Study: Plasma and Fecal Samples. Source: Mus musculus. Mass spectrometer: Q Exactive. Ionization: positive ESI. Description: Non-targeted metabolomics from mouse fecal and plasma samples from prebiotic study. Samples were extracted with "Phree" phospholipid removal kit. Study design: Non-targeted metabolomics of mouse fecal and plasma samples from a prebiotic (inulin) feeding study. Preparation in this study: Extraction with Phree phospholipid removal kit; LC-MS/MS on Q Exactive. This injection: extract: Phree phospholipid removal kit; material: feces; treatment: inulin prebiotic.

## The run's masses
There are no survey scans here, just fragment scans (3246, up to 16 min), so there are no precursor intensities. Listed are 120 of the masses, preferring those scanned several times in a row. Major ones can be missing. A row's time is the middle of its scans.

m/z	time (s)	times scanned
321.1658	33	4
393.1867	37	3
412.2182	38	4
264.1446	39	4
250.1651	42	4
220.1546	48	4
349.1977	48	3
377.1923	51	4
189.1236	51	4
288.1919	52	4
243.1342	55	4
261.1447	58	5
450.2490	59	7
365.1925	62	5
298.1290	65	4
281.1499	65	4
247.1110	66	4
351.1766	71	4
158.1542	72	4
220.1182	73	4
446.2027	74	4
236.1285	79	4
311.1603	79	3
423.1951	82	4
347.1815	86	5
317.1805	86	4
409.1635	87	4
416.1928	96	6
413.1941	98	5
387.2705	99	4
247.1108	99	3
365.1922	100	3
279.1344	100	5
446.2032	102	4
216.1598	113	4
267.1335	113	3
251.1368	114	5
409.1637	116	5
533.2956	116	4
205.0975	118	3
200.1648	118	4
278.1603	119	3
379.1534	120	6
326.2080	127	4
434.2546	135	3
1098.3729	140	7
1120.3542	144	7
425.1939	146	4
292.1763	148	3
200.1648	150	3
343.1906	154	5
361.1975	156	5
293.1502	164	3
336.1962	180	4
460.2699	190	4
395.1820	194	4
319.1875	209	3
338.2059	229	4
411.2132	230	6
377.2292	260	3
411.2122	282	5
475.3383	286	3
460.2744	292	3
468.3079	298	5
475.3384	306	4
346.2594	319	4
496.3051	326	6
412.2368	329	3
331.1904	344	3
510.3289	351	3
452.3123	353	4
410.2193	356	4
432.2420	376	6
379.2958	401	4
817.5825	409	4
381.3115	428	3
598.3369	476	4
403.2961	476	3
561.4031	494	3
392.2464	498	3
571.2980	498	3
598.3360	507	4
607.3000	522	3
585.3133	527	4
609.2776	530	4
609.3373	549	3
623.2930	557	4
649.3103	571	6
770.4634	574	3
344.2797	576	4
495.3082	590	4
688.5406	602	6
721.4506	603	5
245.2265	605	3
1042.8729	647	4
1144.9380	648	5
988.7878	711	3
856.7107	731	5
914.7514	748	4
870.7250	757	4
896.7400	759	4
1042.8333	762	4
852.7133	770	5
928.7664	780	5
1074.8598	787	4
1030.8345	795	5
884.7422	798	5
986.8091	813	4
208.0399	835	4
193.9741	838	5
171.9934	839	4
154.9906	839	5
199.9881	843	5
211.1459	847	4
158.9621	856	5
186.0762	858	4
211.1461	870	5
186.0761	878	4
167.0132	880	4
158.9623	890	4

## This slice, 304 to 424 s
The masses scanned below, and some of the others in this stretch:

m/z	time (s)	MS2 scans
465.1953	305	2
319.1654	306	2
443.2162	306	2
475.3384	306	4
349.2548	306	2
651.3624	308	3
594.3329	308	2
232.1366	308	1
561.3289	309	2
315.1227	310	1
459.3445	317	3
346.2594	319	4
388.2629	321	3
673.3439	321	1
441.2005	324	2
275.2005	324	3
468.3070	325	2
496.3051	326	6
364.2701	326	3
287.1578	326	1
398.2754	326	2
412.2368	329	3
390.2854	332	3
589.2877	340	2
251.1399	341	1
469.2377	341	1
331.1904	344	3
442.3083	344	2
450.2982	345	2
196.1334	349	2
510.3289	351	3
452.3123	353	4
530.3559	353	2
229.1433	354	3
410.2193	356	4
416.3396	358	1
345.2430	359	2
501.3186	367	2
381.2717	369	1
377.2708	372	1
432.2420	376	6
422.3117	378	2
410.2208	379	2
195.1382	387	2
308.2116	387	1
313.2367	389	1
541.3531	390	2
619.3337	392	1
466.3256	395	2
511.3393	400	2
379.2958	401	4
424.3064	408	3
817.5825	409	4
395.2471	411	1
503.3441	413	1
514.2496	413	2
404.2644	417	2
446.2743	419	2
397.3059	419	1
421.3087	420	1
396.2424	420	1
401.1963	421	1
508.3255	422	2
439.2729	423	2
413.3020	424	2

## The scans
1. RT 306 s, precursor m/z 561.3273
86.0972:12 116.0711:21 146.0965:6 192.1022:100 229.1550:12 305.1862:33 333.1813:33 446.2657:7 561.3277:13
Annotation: Ion formula probably C29H45N4O7+.
Peaks:
  86.0972 C5H12N+
  116.0711 C5H10NO2+
  146.0965 C10H12N+
  192.1022 C11H14NO2+
  229.1550 C11H21N2O3+
  305.1862 C17H25N2O3+
  333.1813 C18H25N2O4+
  446.2657 C24H36N3O5+
  561.3277 C29H45N4O7+ precursor

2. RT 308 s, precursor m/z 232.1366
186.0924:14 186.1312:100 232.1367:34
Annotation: Tentatively CCCCCC=CCNC(CS)C(=O)O (C11H21NO2S, [M+H]+).
Peaks:
  186.1312 C10H20NS+
  232.1367 C11H22NO2S+ precursor
Candidates for C11H21NO2S [M+H]+, with the chance of each:
  CCCCCC=CCNC(CS)C(=O)O: 0.51
  CCC=CCCCNC(CCS)C(=O)O: 0.10
  not listed: 0.39

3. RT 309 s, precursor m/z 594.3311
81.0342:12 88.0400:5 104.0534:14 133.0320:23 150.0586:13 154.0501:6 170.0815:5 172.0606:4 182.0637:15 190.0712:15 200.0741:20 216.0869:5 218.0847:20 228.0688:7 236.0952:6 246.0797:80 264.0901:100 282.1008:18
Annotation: Tentative formulas, best first: C28H52NO10S+ 0.64. Under C28H52NO10S+: fragment formulas: 282.1008 C10H20NO6S+, 264.0901 C10H18NO5S+, 246.0797 C10H16NO4S+, 236.0952 C9H18NO4S+, 228.0688 C10H14NO3S+, 218.0847 C9H16NO3S+, 216.0869 C9H14NO5+, 200.0741 C9H14NO2S+, 190.0712 C7H12NO5+, 182.0637 C9H12NOS+, 172.0606 C7H10NO4+, 170.0815 C8H12NO3+, 154.0501 C7H8NO3+, 150.0586 C5H12NO2S+, 133.0320 C5H9O2S+, 104.0534 C4H10NS+, 88.0400 C3H6NO2+, 81.0342 C5H5O+. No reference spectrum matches.

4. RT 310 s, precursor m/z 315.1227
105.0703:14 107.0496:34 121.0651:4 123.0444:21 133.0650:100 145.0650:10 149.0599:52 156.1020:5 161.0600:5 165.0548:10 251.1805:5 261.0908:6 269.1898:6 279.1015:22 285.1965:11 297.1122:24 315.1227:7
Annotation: Likely formula C18H18O5 ([M+H]+, ion C18H19O5+). Likely class: Furanoid lignans.
Peaks:
  105.0703 C8H9+
  107.0496 C7H7O+
  121.0651 C8H9O+
  123.0444 C7H7O2+
  133.0650 C9H9O+
  145.0650 C10H9O+
  149.0599 C9H9O2+
  161.0600 C10H9O2+
  165.0548 C9H9O3+
  261.0908 C18H13O2+
  279.1015 C18H15O3+
  297.1122 C18H17O4+
  315.1227 C18H19O5+ precursor
Candidates for C18H18O5 [M+H]+, with the chance of each:
  5-Hydroxyenterolactone, O=C1OCC(Cc2cccc(O)c2)C1Cc1cc(O)cc(O)c1: 0.26
  4'-Hydroxyenterolactone, O=C1OCC(Cc2ccc(O)c(O)c2)C1Cc1cccc(O)c1: 0.10
  4-Hydroxyenterolactone, O=C1OCC(Cc2cccc(O)c2)C1Cc1ccc(O)c(O)c1: 0.08
  6'-Hydroxyenterolactone, O=C1OCC(Cc2cc(O)ccc2O)C1Cc1cccc(O)c1: 0.04
  6-Hydroxyenterolactone, O=C1OCC(Cc2cccc(O)c2)C1Cc1cc(O)ccc1O: 0.04
  not listed: 0.48

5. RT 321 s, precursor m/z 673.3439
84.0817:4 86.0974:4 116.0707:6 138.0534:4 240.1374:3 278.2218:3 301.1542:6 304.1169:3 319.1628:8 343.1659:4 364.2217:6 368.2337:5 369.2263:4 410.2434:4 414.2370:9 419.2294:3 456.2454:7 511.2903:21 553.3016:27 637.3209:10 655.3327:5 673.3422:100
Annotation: Likely formula C32H50N4O10 ([M+Na]+, ion C32H50N4NaO10+).
Peaks:
  84.0817 C5H10N+
  86.0974 C5H12N+
  116.0707 C5H10NO2+
  138.0534 C5H9NNaO2+
  278.2218 C14H29N3NaO+
  304.1169 C14H19NNaO5+
  343.1659 C19H23N2O4+
  364.2217 C17H31N3NaO4+
  368.2337 C22H30N3O2+
  414.2370 C21H33N3NaO4+
  511.2903 C26H40N4NaO5+
  655.3327 C32H48N4NaO9+
  673.3422 C32H50N4NaO10+ precursor
Candidates for C32H50N4O10 [M+Na]+, with the chance of each:
  CC(C)CC(NC(=O)C(Cc1ccccc1)NCC(=O)C(O)C(O)C(O)CO)C(=O)NC(CC(C)C)C(=O)N1CCCC1C(=O)O (in silico): 0.06
  CCC(C)C(NC(=O)C(Cc1ccccc1)NCC(=O)C(O)C(O)C(O)CO)C(=O)NC(CC(C)C)C(=O)N1CCCC1C(=O)O (in silico): 0.03
  CCC(C)C(NC(=O)C(CC(C)C)NC(=O)C(Cc1ccccc1)NCC(=O)C(O)C(O)C(O)CO)C(=O)N1CCCC1C(=O)O (in silico): 0.03
  not listed: 0.88

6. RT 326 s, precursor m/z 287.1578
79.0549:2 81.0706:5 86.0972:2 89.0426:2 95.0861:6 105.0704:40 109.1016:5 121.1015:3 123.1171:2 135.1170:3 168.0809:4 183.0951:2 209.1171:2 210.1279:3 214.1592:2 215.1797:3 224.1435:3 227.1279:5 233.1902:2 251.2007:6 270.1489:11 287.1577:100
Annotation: Fragments with one fitting formula: 135.1170 C10H15+, 123.1171 C9H15+, 121.1015 C9H13+, 109.1016 C8H13+, 105.0704 C8H9+, 95.0861 C7H11+, 86.0972 C5H12N+, 81.0706 C6H9+, 79.0549 C6H7+. Tentative formulas, best first: C17H23N2S+ 0.34. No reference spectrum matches.

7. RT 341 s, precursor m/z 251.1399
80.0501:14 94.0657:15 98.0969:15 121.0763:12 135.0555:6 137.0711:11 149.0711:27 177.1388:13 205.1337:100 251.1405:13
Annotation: Likely formula C13H18N2O3 ([M+H]+, ion C13H19N2O3+).
Peaks:
  80.0501 C5H6N+
  94.0657 C6H8N+
  98.0969 C6H12N+
  121.0763 C7H9N2+
  135.0555 C7H7N2O+
  137.0711 C7H9N2O+
  149.0711 C8H9N2O+
  177.1388 C11H17N2+
  205.1337 C12H17N2O+
  251.1405 C13H19N2O3+ precursor

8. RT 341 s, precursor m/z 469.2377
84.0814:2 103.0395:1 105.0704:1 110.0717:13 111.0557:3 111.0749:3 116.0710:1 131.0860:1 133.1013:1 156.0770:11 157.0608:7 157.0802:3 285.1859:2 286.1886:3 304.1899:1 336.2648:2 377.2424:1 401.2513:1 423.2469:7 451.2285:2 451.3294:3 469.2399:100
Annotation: Precursor loses H2O to 451.2285. Fragments with one fitting formula: 157.0608 C6H9N2O3+, 156.0770 C6H10N3O2+, 133.1013 C10H13+, 131.0860 C10H11+, 116.0710 C5H10NO2+, 111.0557 C5H7N2O+, 105.0704 C8H9+, 103.0395 C4H7O3+, 84.0814 C5H10N+. Formula: undetermined. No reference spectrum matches.

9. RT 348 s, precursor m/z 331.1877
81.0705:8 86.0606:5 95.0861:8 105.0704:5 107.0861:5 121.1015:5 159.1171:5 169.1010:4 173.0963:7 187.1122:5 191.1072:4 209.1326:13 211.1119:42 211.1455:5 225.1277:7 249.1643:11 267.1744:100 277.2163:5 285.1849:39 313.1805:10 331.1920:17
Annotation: Ion formula probably C18H28NaO4+. This ion alone may not settle the call.

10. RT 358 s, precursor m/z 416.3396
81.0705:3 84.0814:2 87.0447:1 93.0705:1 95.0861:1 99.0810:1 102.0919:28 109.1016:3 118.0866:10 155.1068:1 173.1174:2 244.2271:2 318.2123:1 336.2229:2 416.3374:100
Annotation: Fragments with one fitting formula: 118.0866 C5H12NO2+, 109.1016 C8H13+, 102.0919 C5H12NO+, 99.0810 C6H11O+, 95.0861 C7H11+, 87.0447 C4H7O2+, 84.0814 C5H10N+, 81.0705 C6H9+. Formula: undetermined. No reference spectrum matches. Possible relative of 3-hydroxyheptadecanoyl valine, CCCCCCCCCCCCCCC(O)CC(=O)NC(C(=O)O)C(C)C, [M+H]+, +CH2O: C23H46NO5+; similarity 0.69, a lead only.

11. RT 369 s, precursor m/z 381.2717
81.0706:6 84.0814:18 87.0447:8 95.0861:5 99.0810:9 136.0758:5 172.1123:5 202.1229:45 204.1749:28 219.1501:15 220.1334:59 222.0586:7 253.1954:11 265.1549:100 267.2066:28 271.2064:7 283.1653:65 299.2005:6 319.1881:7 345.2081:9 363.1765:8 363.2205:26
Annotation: Fragments with one fitting formula: 99.0810 C6H11O+, 87.0447 C4H7O2+, 84.0814 C5H10N+, 81.0706 C6H9+. Commonly read as 84.0814 (lysine or pipecolate immonium), though other structures fit. Formula: undetermined. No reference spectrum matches.

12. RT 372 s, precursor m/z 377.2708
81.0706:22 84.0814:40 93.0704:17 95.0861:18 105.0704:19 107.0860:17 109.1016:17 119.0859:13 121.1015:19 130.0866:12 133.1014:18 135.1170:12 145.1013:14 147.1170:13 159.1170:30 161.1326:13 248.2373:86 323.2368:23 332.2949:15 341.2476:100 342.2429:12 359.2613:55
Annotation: Precursor loses H2O to 359.2613. Fragments with one fitting formula: 161.1326 C12H17+, 159.1170 C12H15+, 147.1170 C11H15+, 145.1013 C11H13+, 135.1170 C10H15+, 133.1014 C10H13+, 130.0866 C6H12NO2+, 121.1015 C9H13+, 119.0859 C9H11+, 109.1016 C8H13+, 107.0860 C8H11+, 105.0704 C8H9+, 95.0861 C7H11+, 93.0704 C7H9+, 84.0814 C5H10N+, 81.0706 C6H9+. Commonly read as 84.0814 (lysine or pipecolate immonium), though other structures fit. Formula: undetermined. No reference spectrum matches.

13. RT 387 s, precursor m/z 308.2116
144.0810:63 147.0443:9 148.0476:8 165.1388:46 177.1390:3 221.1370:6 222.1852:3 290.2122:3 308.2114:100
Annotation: Ion formula probably C20H26N3+. Likely class: Indoles and derivatives.
Peaks:
  144.0810 C10H10N+
  165.1388 C10H17N2+
  177.1390 C11H17N2+
  308.2114 C20H26N3+ precursor
Candidates for C20H25N3 [M+H]+, with the chance of each:
  Nitrarine, c1ccc2c3c([nH]c2c1)C1C2CCC(C4CCCNC42)N1CC3: 0.35
  CCC1(CCC#N)CCCN2CCc3c([nH]c4ccccc34)C21: 0.08
  CCC1(C(C)C#N)CCCN2CCc3c([nH]c4ccccc34)C21: 0.04
  not listed: 0.53

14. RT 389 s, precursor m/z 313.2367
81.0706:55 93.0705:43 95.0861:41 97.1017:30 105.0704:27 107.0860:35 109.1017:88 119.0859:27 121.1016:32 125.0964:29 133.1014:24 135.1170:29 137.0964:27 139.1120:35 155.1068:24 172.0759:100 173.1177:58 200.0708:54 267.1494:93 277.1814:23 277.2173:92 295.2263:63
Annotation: Composition C18H33O4+; not identified further.
Peaks:
  81.0706 C6H9+
  93.0705 C7H9+
  95.0861 C7H11+
  97.1017 C7H13+
  105.0704 C8H9+
  107.0860 C8H11+
  109.1017 C8H13+
  119.0859 C9H11+
  121.1016 C9H13+
  125.0964 C8H13O+
  133.1014 C10H13+
  135.1170 C10H15+
  137.0964 C9H13O+
  139.1120 C9H15O+
  155.1068 C9H15O2+
  173.1177 C9H17O3+
  277.2173 C18H29O2+
  295.2263 C18H31O3+

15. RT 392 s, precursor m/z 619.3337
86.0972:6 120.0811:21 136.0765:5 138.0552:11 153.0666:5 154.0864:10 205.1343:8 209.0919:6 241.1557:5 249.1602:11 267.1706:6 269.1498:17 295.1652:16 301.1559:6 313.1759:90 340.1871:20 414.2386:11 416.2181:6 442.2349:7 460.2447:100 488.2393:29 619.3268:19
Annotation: Ion formula probably C31H47N4O9+.
Peaks:
  86.0972 C5H12N+
  120.0811 C8H10N+
  136.0765 C8H10NO+
  138.0552 C7H8NO2+
  153.0666 C7H9N2O2+
  154.0864 C8H12NO2+
  205.1343 C12H17N2O+
  209.0919 C10H13N2O3+
  241.1557 C12H21N2O3+
  249.1602 C14H21N2O2+
  267.1706 C14H23N2O3+
  269.1498 C13H21N2O4+
  295.1652 C15H23N2O4+
  301.1559 C17H21N2O3+
  313.1759 C15H25N2O5+
  340.1871 C16H26N3O5+
  414.2386 C23H32N3O4+
  416.2181 C22H30N3O5+
  442.2349 C24H32N3O5+
  460.2447 C24H34N3O6+
  488.2393 C25H34N3O7+

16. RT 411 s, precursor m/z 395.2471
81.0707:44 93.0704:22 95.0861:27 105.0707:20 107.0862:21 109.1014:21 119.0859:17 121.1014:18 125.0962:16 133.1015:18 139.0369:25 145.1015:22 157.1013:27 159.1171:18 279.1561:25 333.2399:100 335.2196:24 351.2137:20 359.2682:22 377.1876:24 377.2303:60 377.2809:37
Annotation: Fragments with one fitting formula: 159.1171 C12H15+, 157.1013 C12H13+, 145.1015 C11H13+, 133.1015 C10H13+, 125.0962 C8H13O+, 121.1014 C9H13+, 119.0859 C9H11+, 109.1014 C8H13+, 107.0862 C8H11+, 105.0707 C8H9+, 95.0861 C7H11+, 93.0704 C7H9+, 81.0707 C6H9+. Formula: undetermined. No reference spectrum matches.

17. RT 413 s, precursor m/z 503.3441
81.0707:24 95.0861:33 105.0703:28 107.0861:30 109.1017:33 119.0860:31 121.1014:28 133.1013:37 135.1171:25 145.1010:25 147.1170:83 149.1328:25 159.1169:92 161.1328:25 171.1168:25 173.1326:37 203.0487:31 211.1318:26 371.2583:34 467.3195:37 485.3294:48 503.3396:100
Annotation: Fragments with one fitting formula: 173.1326 C13H17+, 171.1168 C13H15+, 161.1328 C12H17+, 159.1169 C12H15+, 149.1328 C11H17+, 147.1170 C11H15+, 145.1010 C11H13+, 135.1171 C10H15+, 133.1013 C10H13+, 121.1014 C9H13+, 119.0860 C9H11+, 109.1017 C8H13+, 107.0861 C8H11+, 105.0703 C8H9+, 95.0861 C7H11+, 81.0707 C6H9+. Formula: undetermined. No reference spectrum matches.

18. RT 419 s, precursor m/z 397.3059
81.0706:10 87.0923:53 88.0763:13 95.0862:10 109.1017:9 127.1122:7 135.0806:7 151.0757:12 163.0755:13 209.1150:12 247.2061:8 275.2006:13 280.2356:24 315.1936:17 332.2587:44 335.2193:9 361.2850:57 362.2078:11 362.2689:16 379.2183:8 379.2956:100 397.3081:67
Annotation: Ion formula probably C22H41N2O4+.
Peaks:
  81.0706 C6H9+
  87.0923 C4H11N2+
  88.0763 C4H10NO+
  95.0862 C7H11+
  109.1017 C8H13+
  127.1122 C8H15O+
  135.0806 C9H11O+
  151.0757 C9H11O2+
  163.0755 C10H11O2+
  247.2061 C17H27O+
  332.2587 C21H34NO2+
  361.2850 C22H37N2O2+
  362.2689 C22H36NO3+
  379.2956 C22H39N2O3+
  397.3081 C22H41N2O4+ precursor

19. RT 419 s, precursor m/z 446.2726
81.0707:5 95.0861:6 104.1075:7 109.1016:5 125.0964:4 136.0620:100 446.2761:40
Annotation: Fragments with one fitting formula: 136.0620 C5H6N5+, 104.1075 C5H14NO+, 95.0861 C7H11+, 81.0707 C6H9+. Commonly read as 136.0620 (protonated adenine), though other structures fit. Formula: undetermined. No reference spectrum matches.

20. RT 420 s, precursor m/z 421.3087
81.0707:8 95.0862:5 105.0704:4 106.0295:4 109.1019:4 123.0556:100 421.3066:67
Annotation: Fragments with one fitting formula: 123.0556 C6H7N2O+, 95.0862 C7H11+, 81.0707 C6H9+. Formula: undetermined. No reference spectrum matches.

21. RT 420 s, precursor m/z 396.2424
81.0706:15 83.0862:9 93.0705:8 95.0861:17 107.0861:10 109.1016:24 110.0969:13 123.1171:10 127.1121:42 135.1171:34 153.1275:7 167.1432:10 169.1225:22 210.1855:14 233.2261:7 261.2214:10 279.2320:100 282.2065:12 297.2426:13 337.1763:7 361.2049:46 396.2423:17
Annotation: Likely formula C18H34O6S ([M+NH4]+, ion C18H38NO6S+).
Peaks:
  81.0706 C6H9+
  83.0862 C6H11+
  93.0705 C7H9+
  95.0861 C7H11+
  107.0861 C8H11+
  109.1016 C8H13+
  123.1171 C9H15+
  127.1121 C8H15O+
  135.1171 C10H15+
  153.1275 C10H17O+
  167.1432 C11H19O+
  169.1225 C10H17O2+
  210.1855 C13H24NO+
  233.2261 C17H29+
  282.2065 C16H28NO3+
  297.2426 C18H33O3+
  361.2049 C18H33O5S+
  396.2423 C18H38NO6S+ precursor
Candidates for C18H34O6S [M+NH4]+, with the chance of each:
  9-(3-heptyloxiran-2-yl)-9-sulfononanoic acid, CCCCCCCC1OC1C(CCCCCCCC(=O)O)S(=O)(=O)O: 0.04
  CCCCCCCC(=O)CC(CCCCCCCC(=O)O)S(=O)(=O)O (in silico): 0.04
  CCCCCCCC(=O)C(CCCCCCCCC(=O)O)S(=O)(=O)O (in silico): 0.03
  not listed: 0.89

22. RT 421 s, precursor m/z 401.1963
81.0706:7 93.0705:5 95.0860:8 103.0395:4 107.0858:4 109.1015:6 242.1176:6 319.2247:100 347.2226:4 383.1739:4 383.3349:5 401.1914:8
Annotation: Appears at about the same time as scan 21, and the two masses fit one molecule, C18H34O6S, as [M+NH4]+ there and [M+Na]+ here. So this ion is probably C18H34NaO6S+.
Peaks:
  81.0706 C6H9+
  93.0705 C7H9+
  95.0860 C7H11+
  103.0395 C4H7O3+
  107.0858 C8H11+
  109.1015 C8H13+
  319.2247 C18H32NaO3+

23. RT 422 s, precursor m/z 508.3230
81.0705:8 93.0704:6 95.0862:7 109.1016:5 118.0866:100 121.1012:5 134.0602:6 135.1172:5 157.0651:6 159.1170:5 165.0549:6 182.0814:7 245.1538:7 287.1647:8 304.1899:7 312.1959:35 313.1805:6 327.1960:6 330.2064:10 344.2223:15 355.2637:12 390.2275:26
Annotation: Fragments with one fitting formula: 159.1170 C12H15+, 121.1012 C9H13+, 118.0866 C5H12NO2+, 109.1016 C8H13+, 95.0862 C7H11+, 93.0704 C7H9+, 81.0705 C6H9+. Formula: undetermined. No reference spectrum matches.

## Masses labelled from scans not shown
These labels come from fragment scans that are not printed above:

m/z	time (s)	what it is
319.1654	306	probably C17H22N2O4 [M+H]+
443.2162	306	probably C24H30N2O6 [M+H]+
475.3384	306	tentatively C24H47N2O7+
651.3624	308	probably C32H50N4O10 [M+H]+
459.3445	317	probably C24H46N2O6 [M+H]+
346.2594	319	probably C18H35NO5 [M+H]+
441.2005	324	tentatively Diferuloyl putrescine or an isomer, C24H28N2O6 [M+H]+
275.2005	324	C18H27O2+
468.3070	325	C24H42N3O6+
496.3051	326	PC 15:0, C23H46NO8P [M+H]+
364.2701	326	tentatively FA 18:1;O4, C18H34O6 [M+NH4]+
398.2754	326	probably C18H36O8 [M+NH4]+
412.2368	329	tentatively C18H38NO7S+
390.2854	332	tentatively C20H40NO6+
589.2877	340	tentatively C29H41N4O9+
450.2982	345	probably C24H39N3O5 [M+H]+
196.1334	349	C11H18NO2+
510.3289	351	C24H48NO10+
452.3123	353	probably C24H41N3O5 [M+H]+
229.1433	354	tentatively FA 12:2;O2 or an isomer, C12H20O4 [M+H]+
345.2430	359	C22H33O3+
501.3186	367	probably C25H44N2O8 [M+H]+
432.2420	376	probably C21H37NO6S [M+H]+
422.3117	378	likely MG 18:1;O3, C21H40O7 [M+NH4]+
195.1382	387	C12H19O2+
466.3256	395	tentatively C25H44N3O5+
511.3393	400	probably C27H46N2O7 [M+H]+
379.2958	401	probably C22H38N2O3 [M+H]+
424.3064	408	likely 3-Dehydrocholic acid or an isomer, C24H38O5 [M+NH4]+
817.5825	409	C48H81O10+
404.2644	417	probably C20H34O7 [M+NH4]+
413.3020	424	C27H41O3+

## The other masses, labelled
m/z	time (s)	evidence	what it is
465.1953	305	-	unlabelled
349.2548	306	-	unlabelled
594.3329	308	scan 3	unlabelled
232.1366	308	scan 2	tentatively CCCCCC=CCNC(CS)C(=O)O, C11H21NO2S [M+H]+
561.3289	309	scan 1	tentatively C29H45N4O7+
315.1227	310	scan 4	probably C18H18O5 [M+H]+
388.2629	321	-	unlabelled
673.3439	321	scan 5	probably C32H50N4O10 [M+Na]+
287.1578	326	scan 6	unlabelled
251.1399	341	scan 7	probably C13H18N2O3 [M+H]+
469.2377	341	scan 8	unlabelled
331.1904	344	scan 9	tentatively C18H28NaO4+
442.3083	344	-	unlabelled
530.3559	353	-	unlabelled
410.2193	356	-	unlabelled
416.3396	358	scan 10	unlabelled
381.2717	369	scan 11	unlabelled
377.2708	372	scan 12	unlabelled
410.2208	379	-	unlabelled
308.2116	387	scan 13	tentatively C20H26N3+
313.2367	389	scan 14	C18H33O4+
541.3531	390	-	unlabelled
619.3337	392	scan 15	tentatively C31H47N4O9+
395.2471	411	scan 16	unlabelled
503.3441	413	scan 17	unlabelled
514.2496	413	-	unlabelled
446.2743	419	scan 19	unlabelled
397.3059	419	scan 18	tentatively C22H41N2O4+
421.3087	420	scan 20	unlabelled
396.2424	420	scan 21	probably C18H34O6S [M+NH4]+
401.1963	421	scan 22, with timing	probably [M+Na]+ of the molecule that gives 396.2424 (C18H34O6S)
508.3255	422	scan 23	unlabelled
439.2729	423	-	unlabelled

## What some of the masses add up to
- At 420 s, 2 masses probably come from one molecule, C18H34O6S: 396.2424 [M+NH4]+ and 401.1963 [M+Na]+.